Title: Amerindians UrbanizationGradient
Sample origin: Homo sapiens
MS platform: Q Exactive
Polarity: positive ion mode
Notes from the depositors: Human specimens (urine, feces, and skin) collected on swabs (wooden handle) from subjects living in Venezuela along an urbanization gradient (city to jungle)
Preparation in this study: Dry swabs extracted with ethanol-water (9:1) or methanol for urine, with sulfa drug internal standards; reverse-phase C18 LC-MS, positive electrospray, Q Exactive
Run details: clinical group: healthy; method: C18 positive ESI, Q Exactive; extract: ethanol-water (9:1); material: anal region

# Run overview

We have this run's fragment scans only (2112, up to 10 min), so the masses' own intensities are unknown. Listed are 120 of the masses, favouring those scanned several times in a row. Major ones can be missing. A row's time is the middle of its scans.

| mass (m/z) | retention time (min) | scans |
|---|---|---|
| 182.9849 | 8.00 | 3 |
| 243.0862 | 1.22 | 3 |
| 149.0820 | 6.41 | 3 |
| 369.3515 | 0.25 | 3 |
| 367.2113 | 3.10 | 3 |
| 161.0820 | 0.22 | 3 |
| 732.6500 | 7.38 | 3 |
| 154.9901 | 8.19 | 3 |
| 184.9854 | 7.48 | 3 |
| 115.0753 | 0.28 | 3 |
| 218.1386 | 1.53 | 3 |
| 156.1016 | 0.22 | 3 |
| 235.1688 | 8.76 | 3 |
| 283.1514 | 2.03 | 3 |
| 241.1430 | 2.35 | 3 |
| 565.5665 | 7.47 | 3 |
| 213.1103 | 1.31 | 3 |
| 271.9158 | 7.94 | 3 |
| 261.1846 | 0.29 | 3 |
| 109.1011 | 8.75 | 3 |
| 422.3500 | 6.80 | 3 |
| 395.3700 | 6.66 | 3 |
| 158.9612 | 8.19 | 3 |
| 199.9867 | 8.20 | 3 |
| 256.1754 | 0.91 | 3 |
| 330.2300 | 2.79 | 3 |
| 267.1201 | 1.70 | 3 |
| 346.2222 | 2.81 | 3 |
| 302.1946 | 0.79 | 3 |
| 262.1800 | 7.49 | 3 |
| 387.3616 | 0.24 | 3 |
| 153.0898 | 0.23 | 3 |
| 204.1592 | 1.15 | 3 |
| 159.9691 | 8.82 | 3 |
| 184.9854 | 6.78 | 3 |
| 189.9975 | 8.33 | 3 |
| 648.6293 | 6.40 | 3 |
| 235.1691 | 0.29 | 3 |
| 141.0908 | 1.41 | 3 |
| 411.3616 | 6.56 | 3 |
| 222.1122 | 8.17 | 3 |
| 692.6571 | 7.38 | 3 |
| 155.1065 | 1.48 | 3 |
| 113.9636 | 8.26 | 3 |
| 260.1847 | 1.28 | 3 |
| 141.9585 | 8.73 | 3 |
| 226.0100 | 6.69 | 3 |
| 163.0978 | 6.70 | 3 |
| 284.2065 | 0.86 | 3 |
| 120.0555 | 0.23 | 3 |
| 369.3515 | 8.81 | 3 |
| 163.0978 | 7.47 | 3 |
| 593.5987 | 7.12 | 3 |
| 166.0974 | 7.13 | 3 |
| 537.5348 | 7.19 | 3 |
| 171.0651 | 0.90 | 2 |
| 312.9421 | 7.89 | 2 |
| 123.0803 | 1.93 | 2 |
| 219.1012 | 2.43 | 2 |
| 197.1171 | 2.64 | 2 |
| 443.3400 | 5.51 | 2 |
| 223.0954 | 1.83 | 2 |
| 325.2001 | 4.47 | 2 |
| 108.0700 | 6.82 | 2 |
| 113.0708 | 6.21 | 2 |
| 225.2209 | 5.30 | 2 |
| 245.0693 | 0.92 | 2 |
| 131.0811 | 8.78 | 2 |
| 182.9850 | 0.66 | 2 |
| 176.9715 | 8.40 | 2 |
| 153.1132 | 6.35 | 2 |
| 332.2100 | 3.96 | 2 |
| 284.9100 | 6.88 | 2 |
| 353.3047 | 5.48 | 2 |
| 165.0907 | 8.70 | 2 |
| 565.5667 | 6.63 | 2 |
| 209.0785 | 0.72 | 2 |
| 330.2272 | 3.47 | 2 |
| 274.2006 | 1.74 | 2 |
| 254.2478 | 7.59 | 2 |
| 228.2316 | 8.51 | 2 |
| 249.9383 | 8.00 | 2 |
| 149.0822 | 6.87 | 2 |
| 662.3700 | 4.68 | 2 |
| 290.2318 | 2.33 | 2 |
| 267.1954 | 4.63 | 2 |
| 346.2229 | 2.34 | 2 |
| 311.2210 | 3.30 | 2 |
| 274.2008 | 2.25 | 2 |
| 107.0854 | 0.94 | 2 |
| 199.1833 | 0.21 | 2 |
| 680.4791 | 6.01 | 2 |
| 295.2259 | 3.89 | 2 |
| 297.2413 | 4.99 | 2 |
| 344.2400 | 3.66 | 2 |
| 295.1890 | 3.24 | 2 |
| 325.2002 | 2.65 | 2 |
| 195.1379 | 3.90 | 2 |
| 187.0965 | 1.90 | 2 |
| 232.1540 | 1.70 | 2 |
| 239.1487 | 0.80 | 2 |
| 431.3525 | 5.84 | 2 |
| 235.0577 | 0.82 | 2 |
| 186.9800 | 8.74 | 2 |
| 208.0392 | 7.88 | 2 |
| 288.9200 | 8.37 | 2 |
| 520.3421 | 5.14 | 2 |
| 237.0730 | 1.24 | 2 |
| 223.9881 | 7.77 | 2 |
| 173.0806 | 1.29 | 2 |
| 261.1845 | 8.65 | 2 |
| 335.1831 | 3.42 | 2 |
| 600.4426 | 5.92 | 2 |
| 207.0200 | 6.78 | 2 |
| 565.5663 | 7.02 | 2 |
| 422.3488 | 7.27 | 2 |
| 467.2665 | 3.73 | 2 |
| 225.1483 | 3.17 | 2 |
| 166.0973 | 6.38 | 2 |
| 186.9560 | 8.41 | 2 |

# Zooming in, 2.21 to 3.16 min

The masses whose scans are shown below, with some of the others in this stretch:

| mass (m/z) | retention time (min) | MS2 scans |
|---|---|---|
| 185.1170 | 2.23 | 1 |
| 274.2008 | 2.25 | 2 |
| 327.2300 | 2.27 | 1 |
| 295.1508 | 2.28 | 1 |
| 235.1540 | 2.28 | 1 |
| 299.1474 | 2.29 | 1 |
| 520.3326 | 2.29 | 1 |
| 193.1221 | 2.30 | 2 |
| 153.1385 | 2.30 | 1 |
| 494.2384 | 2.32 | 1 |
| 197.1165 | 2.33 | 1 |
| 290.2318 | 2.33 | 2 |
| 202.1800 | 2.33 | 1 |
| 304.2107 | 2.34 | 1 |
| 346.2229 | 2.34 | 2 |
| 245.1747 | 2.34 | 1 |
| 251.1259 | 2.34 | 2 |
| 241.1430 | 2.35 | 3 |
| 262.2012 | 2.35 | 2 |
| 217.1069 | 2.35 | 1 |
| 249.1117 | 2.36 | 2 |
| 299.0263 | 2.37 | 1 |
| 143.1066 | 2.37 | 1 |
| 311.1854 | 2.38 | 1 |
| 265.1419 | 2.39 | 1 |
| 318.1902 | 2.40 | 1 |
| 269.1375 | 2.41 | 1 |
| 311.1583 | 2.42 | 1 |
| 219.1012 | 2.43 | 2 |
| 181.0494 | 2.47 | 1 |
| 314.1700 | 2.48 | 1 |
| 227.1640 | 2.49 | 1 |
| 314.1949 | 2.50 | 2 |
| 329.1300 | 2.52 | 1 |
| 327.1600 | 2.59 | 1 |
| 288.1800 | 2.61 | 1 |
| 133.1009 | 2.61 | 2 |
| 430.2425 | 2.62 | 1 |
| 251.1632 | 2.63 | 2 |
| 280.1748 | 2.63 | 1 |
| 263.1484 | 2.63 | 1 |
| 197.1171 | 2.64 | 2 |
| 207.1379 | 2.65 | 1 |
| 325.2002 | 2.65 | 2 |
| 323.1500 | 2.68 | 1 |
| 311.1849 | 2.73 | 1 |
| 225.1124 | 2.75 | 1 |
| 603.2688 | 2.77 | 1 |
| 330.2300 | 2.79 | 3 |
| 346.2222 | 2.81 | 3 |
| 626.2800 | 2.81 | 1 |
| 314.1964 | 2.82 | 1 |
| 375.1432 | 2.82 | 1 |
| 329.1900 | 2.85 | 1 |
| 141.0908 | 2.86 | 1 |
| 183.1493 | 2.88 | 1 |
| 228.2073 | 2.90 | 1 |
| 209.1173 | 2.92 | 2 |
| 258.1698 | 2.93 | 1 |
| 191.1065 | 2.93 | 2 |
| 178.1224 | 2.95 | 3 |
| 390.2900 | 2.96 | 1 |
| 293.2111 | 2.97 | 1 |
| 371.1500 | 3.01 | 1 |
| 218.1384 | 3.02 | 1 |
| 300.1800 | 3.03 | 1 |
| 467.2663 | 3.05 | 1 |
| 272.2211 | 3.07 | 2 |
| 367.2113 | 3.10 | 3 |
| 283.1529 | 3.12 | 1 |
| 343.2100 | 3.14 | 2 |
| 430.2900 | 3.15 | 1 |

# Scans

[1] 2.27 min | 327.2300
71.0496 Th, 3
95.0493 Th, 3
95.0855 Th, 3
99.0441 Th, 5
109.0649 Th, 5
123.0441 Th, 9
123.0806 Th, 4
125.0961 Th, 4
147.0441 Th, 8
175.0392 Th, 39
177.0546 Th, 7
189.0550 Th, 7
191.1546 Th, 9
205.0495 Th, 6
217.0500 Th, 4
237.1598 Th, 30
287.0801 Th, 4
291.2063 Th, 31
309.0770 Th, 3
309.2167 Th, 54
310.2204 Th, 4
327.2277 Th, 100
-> Best ion formula, uncertain: C17H31N2O4+. Estimated probability 0.72.

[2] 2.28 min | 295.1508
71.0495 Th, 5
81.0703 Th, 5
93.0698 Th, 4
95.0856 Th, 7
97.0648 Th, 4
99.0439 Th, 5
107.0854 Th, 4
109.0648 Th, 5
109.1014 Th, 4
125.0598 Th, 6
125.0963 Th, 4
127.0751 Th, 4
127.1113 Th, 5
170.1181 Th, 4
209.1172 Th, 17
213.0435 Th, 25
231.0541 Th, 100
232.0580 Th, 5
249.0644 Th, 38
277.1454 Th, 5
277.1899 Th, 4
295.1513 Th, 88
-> Best ion formula, uncertain: C14H24NaO5+. A better scan would help confirm this. Some main peaks are unassigned, so the spectrum may be mixed.

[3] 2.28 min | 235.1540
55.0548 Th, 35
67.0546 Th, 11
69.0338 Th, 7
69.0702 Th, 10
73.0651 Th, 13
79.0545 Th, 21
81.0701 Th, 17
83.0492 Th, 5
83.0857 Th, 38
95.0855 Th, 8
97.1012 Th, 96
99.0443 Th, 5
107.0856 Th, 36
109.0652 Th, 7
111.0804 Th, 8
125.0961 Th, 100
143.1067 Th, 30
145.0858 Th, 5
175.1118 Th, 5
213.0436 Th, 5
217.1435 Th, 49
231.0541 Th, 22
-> Assigned ions: 217.1435 C11H21O4+, 143.1067 C8H15O2+, 107.0856 C8H11+, 97.1012 C7H13+, 83.0857 C6H11+, 55.0548 C4H7+. A weak lead: MG 8:0;O, C11H22O5, [M+H]+. Estimated probability 0.75.

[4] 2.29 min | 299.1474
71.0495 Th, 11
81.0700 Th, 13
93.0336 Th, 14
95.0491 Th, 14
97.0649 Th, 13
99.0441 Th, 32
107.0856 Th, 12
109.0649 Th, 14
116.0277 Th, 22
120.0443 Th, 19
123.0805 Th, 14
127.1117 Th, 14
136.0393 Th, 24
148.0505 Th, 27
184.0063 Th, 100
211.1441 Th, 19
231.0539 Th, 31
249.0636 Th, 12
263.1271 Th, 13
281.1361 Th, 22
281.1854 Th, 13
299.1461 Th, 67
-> Neutral losses: H2O to 281.1361, 2 H2O to 263.1271. Low-mass fragments fit 107.0856 C8H11+, 81.0700 C6H9+, 71.0495 C4H7O+.

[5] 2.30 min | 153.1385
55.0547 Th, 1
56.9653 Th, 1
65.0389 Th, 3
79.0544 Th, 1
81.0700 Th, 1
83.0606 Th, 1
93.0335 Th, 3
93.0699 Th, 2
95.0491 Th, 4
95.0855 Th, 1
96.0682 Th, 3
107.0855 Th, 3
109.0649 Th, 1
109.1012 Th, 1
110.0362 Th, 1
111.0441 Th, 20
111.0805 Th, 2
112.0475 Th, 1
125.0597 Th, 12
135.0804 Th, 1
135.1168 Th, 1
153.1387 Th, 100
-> Best ion formula, uncertain: C9H17N2+. Another ion of the same compound would help confirm this.

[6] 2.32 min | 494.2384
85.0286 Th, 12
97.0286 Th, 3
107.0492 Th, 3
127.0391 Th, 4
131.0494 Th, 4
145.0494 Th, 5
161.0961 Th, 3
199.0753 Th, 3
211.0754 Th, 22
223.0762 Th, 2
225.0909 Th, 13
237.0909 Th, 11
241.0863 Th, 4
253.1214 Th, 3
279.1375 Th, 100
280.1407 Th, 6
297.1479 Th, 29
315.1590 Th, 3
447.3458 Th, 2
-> C25H36NO9+; most likely C25H32O9 as [M+NH4]+. No structure assigned. Some main peaks are unassigned, so the spectrum may be mixed.

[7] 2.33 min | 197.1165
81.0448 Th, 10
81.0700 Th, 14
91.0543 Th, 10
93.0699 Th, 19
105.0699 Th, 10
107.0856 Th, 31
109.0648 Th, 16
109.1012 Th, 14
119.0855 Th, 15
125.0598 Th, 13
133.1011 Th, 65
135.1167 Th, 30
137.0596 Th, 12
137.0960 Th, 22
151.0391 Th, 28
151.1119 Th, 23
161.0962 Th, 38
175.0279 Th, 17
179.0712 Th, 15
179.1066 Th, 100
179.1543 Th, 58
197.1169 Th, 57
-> [M+H]+ of C11H16O3, probably Loliolide, CC1(C)CC(O)CC2(C)OC(=O)C=C12. Estimated probability 0.80. Likely class: Benzofurans.
Chance of each structure for C11H16O3 [M+H]+: Loliolide, CC1(C)CC(O)CC2(C)OC(=O)C=C12 (80%); none of these (20%)

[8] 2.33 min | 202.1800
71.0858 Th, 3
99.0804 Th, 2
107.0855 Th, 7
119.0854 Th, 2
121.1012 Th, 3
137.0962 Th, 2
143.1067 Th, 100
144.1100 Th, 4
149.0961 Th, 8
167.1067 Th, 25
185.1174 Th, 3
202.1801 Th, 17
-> [M]+ of C11H24NO2, probably Hexanoylcholine, CCCCCC(=O)OCC[N+](C)(C)C. Estimated probability 0.72. Likely class: Organonitrogen compounds.
Chance of each structure for C11H24NO2 [M]+: Hexanoylcholine, CCCCCC(=O)OCC[N+](C)(C)C (72%); none of these (28%)

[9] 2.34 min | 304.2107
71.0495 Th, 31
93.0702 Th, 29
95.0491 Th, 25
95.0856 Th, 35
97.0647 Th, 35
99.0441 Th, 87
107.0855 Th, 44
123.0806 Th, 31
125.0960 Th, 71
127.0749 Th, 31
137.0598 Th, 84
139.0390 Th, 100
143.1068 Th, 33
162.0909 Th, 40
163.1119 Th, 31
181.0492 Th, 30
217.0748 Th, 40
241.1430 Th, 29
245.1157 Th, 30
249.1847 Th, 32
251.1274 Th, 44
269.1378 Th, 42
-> Best ion formula, uncertain: C15H30NO5+. A better scan would help confirm this. Estimated probability 0.53.

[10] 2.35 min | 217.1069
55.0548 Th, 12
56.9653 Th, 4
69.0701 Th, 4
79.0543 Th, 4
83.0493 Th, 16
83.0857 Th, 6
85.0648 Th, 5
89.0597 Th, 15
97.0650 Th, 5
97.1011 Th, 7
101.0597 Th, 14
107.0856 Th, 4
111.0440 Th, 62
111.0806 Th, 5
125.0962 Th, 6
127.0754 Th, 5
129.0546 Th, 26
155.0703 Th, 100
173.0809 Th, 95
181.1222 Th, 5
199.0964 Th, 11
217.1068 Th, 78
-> Tentatively Lactone G (AA-DEG), O=C1CCCCC(=O)OCCOCCO1 (C10H16O5, [M+H]+). Estimated probability 0.61.
Chance of each structure for C10H16O5 [M+H]+: Lactone G (AA-DEG), O=C1CCCCC(=O)OCCOCCO1 (61%); none of these (39%)

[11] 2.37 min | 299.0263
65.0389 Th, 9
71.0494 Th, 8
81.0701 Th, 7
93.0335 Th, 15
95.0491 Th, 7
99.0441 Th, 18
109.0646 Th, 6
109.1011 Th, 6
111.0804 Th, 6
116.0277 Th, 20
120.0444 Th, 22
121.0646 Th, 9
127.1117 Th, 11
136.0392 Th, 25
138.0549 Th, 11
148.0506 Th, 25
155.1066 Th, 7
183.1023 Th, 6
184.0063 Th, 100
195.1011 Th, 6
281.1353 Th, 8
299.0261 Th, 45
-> C10H11N4O3S2+; most likely C10H10N4O3S2 as [M+H]+. No structure assigned. Estimated probability 0.88. Likely class: Benzene and substituted derivatives.
Chance of each structure for C10H10N4O3S2 [M+H]+: Cc1nnc(NS(=O)(=O)c2ccc(NC=O)cc2)s1 (in silico) (15%); none of these (85%)

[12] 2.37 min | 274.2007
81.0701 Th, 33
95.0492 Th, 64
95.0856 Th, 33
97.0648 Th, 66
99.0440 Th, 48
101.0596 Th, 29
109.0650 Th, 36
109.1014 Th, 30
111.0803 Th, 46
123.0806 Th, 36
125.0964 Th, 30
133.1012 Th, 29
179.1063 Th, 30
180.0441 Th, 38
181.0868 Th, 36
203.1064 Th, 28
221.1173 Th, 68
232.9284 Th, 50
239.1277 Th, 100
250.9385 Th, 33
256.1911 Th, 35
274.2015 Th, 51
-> Assigned ions: 97.0648 C6H9O+, 95.0492 C6H7O+. Best ion formula, uncertain: C14H28NO4+. Estimated probability 0.70.

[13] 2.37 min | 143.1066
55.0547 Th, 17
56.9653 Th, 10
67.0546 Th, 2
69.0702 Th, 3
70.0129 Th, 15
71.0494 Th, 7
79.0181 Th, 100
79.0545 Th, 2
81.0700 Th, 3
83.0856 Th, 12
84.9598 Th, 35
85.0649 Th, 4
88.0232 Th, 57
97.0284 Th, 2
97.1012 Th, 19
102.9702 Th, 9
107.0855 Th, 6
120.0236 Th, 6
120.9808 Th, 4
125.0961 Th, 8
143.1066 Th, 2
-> Assigned ions: 107.0855 C8H11+, 97.1012 C7H13+, 83.0856 C6H11+, 71.0494 C4H7O+, 55.0547 C4H7+. C8H15O2+; most likely C8H14O2 as [M+H]+. No structure assigned. Some main peaks are unassigned, so the spectrum may be mixed.

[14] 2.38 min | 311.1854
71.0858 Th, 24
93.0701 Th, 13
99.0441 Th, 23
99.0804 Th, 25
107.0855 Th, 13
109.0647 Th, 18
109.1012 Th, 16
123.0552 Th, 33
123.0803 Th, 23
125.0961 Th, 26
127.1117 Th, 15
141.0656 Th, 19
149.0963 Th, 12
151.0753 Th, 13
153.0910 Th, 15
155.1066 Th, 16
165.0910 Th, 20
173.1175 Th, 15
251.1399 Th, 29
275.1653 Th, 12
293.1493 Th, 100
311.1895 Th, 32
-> Best ion formula, uncertain: C17H27O5+. A better scan would help confirm this. Estimated probability 0.85.

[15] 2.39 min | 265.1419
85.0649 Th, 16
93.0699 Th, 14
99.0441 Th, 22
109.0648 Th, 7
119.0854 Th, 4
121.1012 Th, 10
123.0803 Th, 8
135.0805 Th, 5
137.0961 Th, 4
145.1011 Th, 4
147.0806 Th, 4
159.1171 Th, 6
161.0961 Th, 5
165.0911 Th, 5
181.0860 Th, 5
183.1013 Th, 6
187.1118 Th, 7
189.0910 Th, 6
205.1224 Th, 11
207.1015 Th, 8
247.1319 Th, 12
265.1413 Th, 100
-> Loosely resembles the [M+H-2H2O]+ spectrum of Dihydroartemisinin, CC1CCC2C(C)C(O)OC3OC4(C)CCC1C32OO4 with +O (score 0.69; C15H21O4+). Formula candidates: C15H21O4+, score 0.87. Neutral losses: H2O to 247.1319, C6H10O4 to 119.0854. Low-mass fragments fit 159.1171 C12H15+, 145.1011 C11H13+, 119.0854 C9H11+, 93.0699 C7H9+.

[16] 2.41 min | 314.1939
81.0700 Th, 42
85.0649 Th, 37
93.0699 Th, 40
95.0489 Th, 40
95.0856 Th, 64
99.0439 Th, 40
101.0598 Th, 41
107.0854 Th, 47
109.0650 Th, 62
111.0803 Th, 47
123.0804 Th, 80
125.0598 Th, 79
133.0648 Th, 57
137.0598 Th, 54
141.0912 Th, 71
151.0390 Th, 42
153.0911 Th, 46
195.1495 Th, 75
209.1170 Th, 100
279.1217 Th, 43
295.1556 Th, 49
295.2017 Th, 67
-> Best ion formula, uncertain: C16H28NO5+. A better scan would help confirm this. Estimated probability 0.60.

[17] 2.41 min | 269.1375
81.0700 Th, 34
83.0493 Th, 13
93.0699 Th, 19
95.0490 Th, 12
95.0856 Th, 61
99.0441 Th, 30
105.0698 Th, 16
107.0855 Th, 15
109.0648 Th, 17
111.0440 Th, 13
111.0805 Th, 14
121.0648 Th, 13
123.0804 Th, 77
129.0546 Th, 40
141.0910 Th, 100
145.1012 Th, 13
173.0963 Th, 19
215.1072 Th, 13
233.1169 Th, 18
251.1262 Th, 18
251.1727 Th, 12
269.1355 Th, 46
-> C14H21O5+; most likely C14H20O5 as [M+H]+. No structure assigned. Estimated probability 0.88.
Chance of each structure for C14H20O5 [M+H]+: CC1(C2CCC(C3(C)CCC(=O)O3)O2)CCC(=O)O1 (12%); none of these (88%)

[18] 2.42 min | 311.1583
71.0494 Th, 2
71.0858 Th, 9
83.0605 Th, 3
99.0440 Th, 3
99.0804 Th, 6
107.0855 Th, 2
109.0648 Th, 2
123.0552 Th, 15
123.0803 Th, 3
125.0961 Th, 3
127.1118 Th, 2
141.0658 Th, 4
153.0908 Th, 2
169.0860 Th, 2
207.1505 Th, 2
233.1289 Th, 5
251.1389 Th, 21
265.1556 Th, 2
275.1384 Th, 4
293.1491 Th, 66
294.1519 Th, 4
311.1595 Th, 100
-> Formula candidates: C15H23N2O5+, score 0.80. The first would be C15H22N2O5 as [M+H]+. Neutral losses: H2O to 293.1491, C2H4O2 to 251.1389. Low-mass fragments fit 141.0658 C6H9N2O2+, 71.0858 C5H11+.

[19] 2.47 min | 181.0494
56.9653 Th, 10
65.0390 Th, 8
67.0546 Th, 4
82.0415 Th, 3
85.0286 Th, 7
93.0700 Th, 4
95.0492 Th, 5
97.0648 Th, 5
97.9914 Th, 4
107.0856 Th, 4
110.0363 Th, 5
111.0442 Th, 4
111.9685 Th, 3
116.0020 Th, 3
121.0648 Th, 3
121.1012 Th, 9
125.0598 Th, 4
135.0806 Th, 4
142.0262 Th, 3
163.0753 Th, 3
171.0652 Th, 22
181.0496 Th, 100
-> Tentatively Syringic acid, COc1cc(C(=O)O)cc(OC)c1O (C9H10O5, [M+H-H2O]+).

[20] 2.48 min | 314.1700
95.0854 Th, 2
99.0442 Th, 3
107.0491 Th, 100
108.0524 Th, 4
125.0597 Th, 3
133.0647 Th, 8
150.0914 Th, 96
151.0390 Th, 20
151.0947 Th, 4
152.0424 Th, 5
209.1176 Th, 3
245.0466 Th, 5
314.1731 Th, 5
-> Formula candidates: C14H24N3O5+, score 0.20.

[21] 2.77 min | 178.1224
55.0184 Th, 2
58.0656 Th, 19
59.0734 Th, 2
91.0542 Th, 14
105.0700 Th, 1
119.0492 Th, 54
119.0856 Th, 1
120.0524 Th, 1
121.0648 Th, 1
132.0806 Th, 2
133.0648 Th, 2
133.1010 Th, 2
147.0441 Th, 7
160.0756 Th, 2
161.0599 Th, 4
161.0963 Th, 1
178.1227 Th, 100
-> Ion formula C11H16NO+; adduct and structure open. Estimated probability 1.00.
Chance of each structure for C11H16NO [M]+: (2-formylphenyl)methyl-trimethylazanium, C[N+](C)(C)Cc1ccccc1C=O (16%); trimethyl(phenacyl)azanium, C[N+](C)(C)CC(=O)c1ccccc1 (9%); (3-formylphenyl)methyl-trimethylazanium, C[N+](C)(C)Cc1cccc(C=O)c1 (6%); none of these (69%)

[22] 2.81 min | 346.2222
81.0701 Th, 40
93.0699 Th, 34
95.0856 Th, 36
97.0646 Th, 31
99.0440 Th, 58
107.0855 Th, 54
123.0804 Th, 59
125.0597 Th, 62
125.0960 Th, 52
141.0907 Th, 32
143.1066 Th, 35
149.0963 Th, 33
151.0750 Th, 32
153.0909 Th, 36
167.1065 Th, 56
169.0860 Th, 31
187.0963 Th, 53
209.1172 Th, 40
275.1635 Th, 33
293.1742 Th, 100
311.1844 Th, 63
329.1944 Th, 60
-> Fragments: 329.1944 C17H29O6+, 311.1844 C17H27O5+, 293.1742 C17H25O4+, 167.1065 C10H15O2+, 125.0597 C7H9O2+, 99.0440 C5H7O2+. C17H32NO6+; most likely C17H28O6 as [M+NH4]+. No structure assigned. Estimated probability 0.99.

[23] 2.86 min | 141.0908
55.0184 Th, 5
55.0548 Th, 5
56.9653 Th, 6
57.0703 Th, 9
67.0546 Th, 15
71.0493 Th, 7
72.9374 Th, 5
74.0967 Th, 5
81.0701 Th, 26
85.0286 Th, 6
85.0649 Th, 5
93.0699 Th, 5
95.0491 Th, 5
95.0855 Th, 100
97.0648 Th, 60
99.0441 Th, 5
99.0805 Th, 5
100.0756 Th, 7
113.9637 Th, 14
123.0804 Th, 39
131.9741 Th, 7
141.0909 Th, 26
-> Ion formula C8H13O2+; adduct and structure open. Estimated probability 1.00.

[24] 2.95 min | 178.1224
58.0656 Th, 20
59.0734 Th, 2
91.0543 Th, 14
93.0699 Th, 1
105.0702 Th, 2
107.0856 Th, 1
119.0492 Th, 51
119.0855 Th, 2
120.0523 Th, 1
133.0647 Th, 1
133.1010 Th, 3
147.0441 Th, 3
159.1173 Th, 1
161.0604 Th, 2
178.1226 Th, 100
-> Ion formula C11H16NO+; adduct and structure open. Estimated probability 1.00.
Chance of each structure for C11H16NO [M]+: (2-formylphenyl)methyl-trimethylazanium, C[N+](C)(C)Cc1ccccc1C=O (16%); trimethyl(phenacyl)azanium, C[N+](C)(C)CC(=O)c1ccccc1 (9%); (3-formylphenyl)methyl-trimethylazanium, C[N+](C)(C)Cc1cccc(C=O)c1 (6%); none of these (69%)

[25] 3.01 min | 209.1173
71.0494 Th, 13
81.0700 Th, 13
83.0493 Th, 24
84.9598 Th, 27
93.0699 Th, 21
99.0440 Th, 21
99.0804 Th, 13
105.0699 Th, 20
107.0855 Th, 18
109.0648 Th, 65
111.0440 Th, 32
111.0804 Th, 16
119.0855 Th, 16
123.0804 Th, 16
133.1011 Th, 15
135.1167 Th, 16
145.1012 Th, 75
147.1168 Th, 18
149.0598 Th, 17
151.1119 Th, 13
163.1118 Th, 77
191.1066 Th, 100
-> Ion formula C12H17O3+; adduct and structure open. Possibly formed in the source. Estimated probability 1.00.

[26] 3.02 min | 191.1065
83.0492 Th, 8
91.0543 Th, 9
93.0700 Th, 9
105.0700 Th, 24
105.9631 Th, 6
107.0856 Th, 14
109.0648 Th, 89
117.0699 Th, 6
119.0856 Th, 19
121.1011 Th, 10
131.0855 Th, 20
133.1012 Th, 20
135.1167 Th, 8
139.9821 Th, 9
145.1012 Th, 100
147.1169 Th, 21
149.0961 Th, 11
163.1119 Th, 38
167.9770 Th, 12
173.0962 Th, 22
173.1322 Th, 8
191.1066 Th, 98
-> Assigned product ions: 163.1119 C11H15O+, 145.1012 C11H13+, 109.0648 C7H9O+, 105.0700 C8H9+. Ion formula C12H15O2+; adduct and structure open. Estimated probability 1.00.

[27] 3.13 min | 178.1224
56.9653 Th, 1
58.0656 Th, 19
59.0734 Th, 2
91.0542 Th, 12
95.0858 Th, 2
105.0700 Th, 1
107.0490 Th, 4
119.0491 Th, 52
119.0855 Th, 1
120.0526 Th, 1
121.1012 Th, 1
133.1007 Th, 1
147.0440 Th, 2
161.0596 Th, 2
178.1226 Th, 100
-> Ion formula C11H16NO+; adduct and structure open. Estimated probability 1.00.
Chance of each structure for C11H16NO [M]+: (2-formylphenyl)methyl-trimethylazanium, C[N+](C)(C)Cc1ccccc1C=O (16%); trimethyl(phenacyl)azanium, C[N+](C)(C)CC(=O)c1ccccc1 (9%); (3-formylphenyl)methyl-trimethylazanium, C[N+](C)(C)Cc1cccc(C=O)c1 (6%); none of these (69%)

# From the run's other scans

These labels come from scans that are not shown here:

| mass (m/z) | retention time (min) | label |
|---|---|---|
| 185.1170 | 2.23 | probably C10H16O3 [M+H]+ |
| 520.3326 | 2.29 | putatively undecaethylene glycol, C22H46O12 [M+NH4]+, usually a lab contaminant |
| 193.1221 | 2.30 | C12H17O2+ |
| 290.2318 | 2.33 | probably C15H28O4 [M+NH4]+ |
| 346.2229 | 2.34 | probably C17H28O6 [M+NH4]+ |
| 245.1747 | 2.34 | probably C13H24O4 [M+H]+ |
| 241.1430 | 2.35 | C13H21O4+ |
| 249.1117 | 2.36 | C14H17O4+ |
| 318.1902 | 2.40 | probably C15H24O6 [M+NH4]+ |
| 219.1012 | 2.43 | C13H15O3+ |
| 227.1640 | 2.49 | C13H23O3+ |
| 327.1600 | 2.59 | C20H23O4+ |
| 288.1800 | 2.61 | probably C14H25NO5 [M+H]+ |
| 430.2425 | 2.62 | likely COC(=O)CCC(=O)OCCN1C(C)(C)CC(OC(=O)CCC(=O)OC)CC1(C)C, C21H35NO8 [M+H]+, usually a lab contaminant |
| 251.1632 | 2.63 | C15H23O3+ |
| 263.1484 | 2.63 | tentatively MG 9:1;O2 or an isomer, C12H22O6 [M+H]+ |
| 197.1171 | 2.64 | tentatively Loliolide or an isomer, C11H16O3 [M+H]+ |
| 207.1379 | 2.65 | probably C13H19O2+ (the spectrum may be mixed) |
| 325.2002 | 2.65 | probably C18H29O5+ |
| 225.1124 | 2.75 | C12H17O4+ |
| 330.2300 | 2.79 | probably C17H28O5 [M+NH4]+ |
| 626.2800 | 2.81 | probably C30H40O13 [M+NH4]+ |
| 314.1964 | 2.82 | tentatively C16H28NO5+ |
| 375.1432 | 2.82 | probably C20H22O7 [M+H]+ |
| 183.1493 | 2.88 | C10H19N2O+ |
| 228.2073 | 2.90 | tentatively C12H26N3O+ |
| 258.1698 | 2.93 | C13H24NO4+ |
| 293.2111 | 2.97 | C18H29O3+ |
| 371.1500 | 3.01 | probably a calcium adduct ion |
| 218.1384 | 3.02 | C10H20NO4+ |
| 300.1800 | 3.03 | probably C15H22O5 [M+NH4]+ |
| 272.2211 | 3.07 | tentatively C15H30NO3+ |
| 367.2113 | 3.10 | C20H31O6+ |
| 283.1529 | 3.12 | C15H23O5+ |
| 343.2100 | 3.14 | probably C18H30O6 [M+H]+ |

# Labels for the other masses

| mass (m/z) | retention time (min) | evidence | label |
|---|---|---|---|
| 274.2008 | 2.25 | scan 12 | tentatively C14H28NO4+ |
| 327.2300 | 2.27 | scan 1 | tentatively C17H31N2O4+ |
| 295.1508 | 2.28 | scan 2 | tentatively C14H24NaO5+ (the spectrum may be mixed) |
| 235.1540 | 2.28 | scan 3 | tentatively MG 8:0;O, C11H22O5 [M+H]+ |
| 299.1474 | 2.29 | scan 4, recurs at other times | unknown (perhaps background, or a peak's tail) |
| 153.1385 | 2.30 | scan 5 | tentatively C9H17N2+ |
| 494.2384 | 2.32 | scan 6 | probably C25H32O9 [M+NH4]+ (the spectrum may be mixed) |
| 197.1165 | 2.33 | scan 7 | likely Loliolide, C11H16O3 [M+H]+ |
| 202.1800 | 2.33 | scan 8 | likely Hexanoylcholine, C11H24NO2 [M]+ |
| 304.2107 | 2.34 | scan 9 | tentatively C15H30NO5+ |
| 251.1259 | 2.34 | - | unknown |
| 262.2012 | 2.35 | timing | probably [M+NH4]+ of the molecule that gives 245.1747 (C13H24O4) |
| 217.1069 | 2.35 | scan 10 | tentatively Lactone G (AA-DEG), C10H16O5 [M+H]+, usually a lab contaminant |
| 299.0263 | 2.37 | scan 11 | probably C10H10N4O3S2 [M+H]+ |
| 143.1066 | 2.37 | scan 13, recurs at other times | probably C8H14O2 [M+H]+ (the spectrum may be mixed) (perhaps background, or a peak's tail) |
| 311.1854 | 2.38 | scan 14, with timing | probably [M+H-H2O]+ of the molecule that gives 346.2229 (C17H28O6) |
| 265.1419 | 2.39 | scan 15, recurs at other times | unknown (perhaps background, or a peak's tail) |
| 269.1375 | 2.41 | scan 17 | probably C14H20O5 [M+H]+ |
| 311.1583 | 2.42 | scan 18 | unknown |
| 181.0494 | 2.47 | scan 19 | tentatively Syringic acid, C9H10O5 [M+H-H2O]+ |
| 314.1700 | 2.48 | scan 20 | unknown |
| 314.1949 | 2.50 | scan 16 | tentatively C16H28NO5+ |
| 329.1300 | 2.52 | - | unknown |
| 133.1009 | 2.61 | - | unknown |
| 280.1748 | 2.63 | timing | probably [M+NH4]+ of the molecule that gives 263.1484 (tentatively MG 9:1;O2 or an isomer) |
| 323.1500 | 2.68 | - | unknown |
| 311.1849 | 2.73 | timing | probably [M+H-H2O]+ of the molecule that gives 346.2222 (C17H28O6) |
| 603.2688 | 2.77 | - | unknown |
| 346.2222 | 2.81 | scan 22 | probably C17H28O6 [M+NH4]+ |
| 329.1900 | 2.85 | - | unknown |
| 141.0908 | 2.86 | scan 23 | C8H13O2+ |
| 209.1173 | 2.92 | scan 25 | C12H17O3+ |
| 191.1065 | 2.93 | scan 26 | C12H15O2+ |
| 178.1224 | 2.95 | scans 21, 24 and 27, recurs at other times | C11H16NO+ (perhaps background, or a peak's tail) |
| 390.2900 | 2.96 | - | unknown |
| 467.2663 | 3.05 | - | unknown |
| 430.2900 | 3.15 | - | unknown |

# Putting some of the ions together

- At 2.34 min, 2 masses probably come from one molecule, C17H28O6: 346.2229 [M+NH4]+ and 311.1854 [M+H-H2O]+.
- At 2.34 min, 2 masses probably come from one molecule, C13H24O4: 245.1747 [M+H]+ and 262.2012 [M+NH4]+.
- At 2.63 min, 2 masses probably come from one molecule, tentatively MG 9:1;O2 or an isomer (C12H22O6): 263.1484 [M+H]+ and 280.1748 [M+NH4]+.
- At 2.81 min, 2 masses probably come from one molecule, C17H28O6: 346.2222 [M+NH4]+ and 311.1849 [M+H-H2O]+.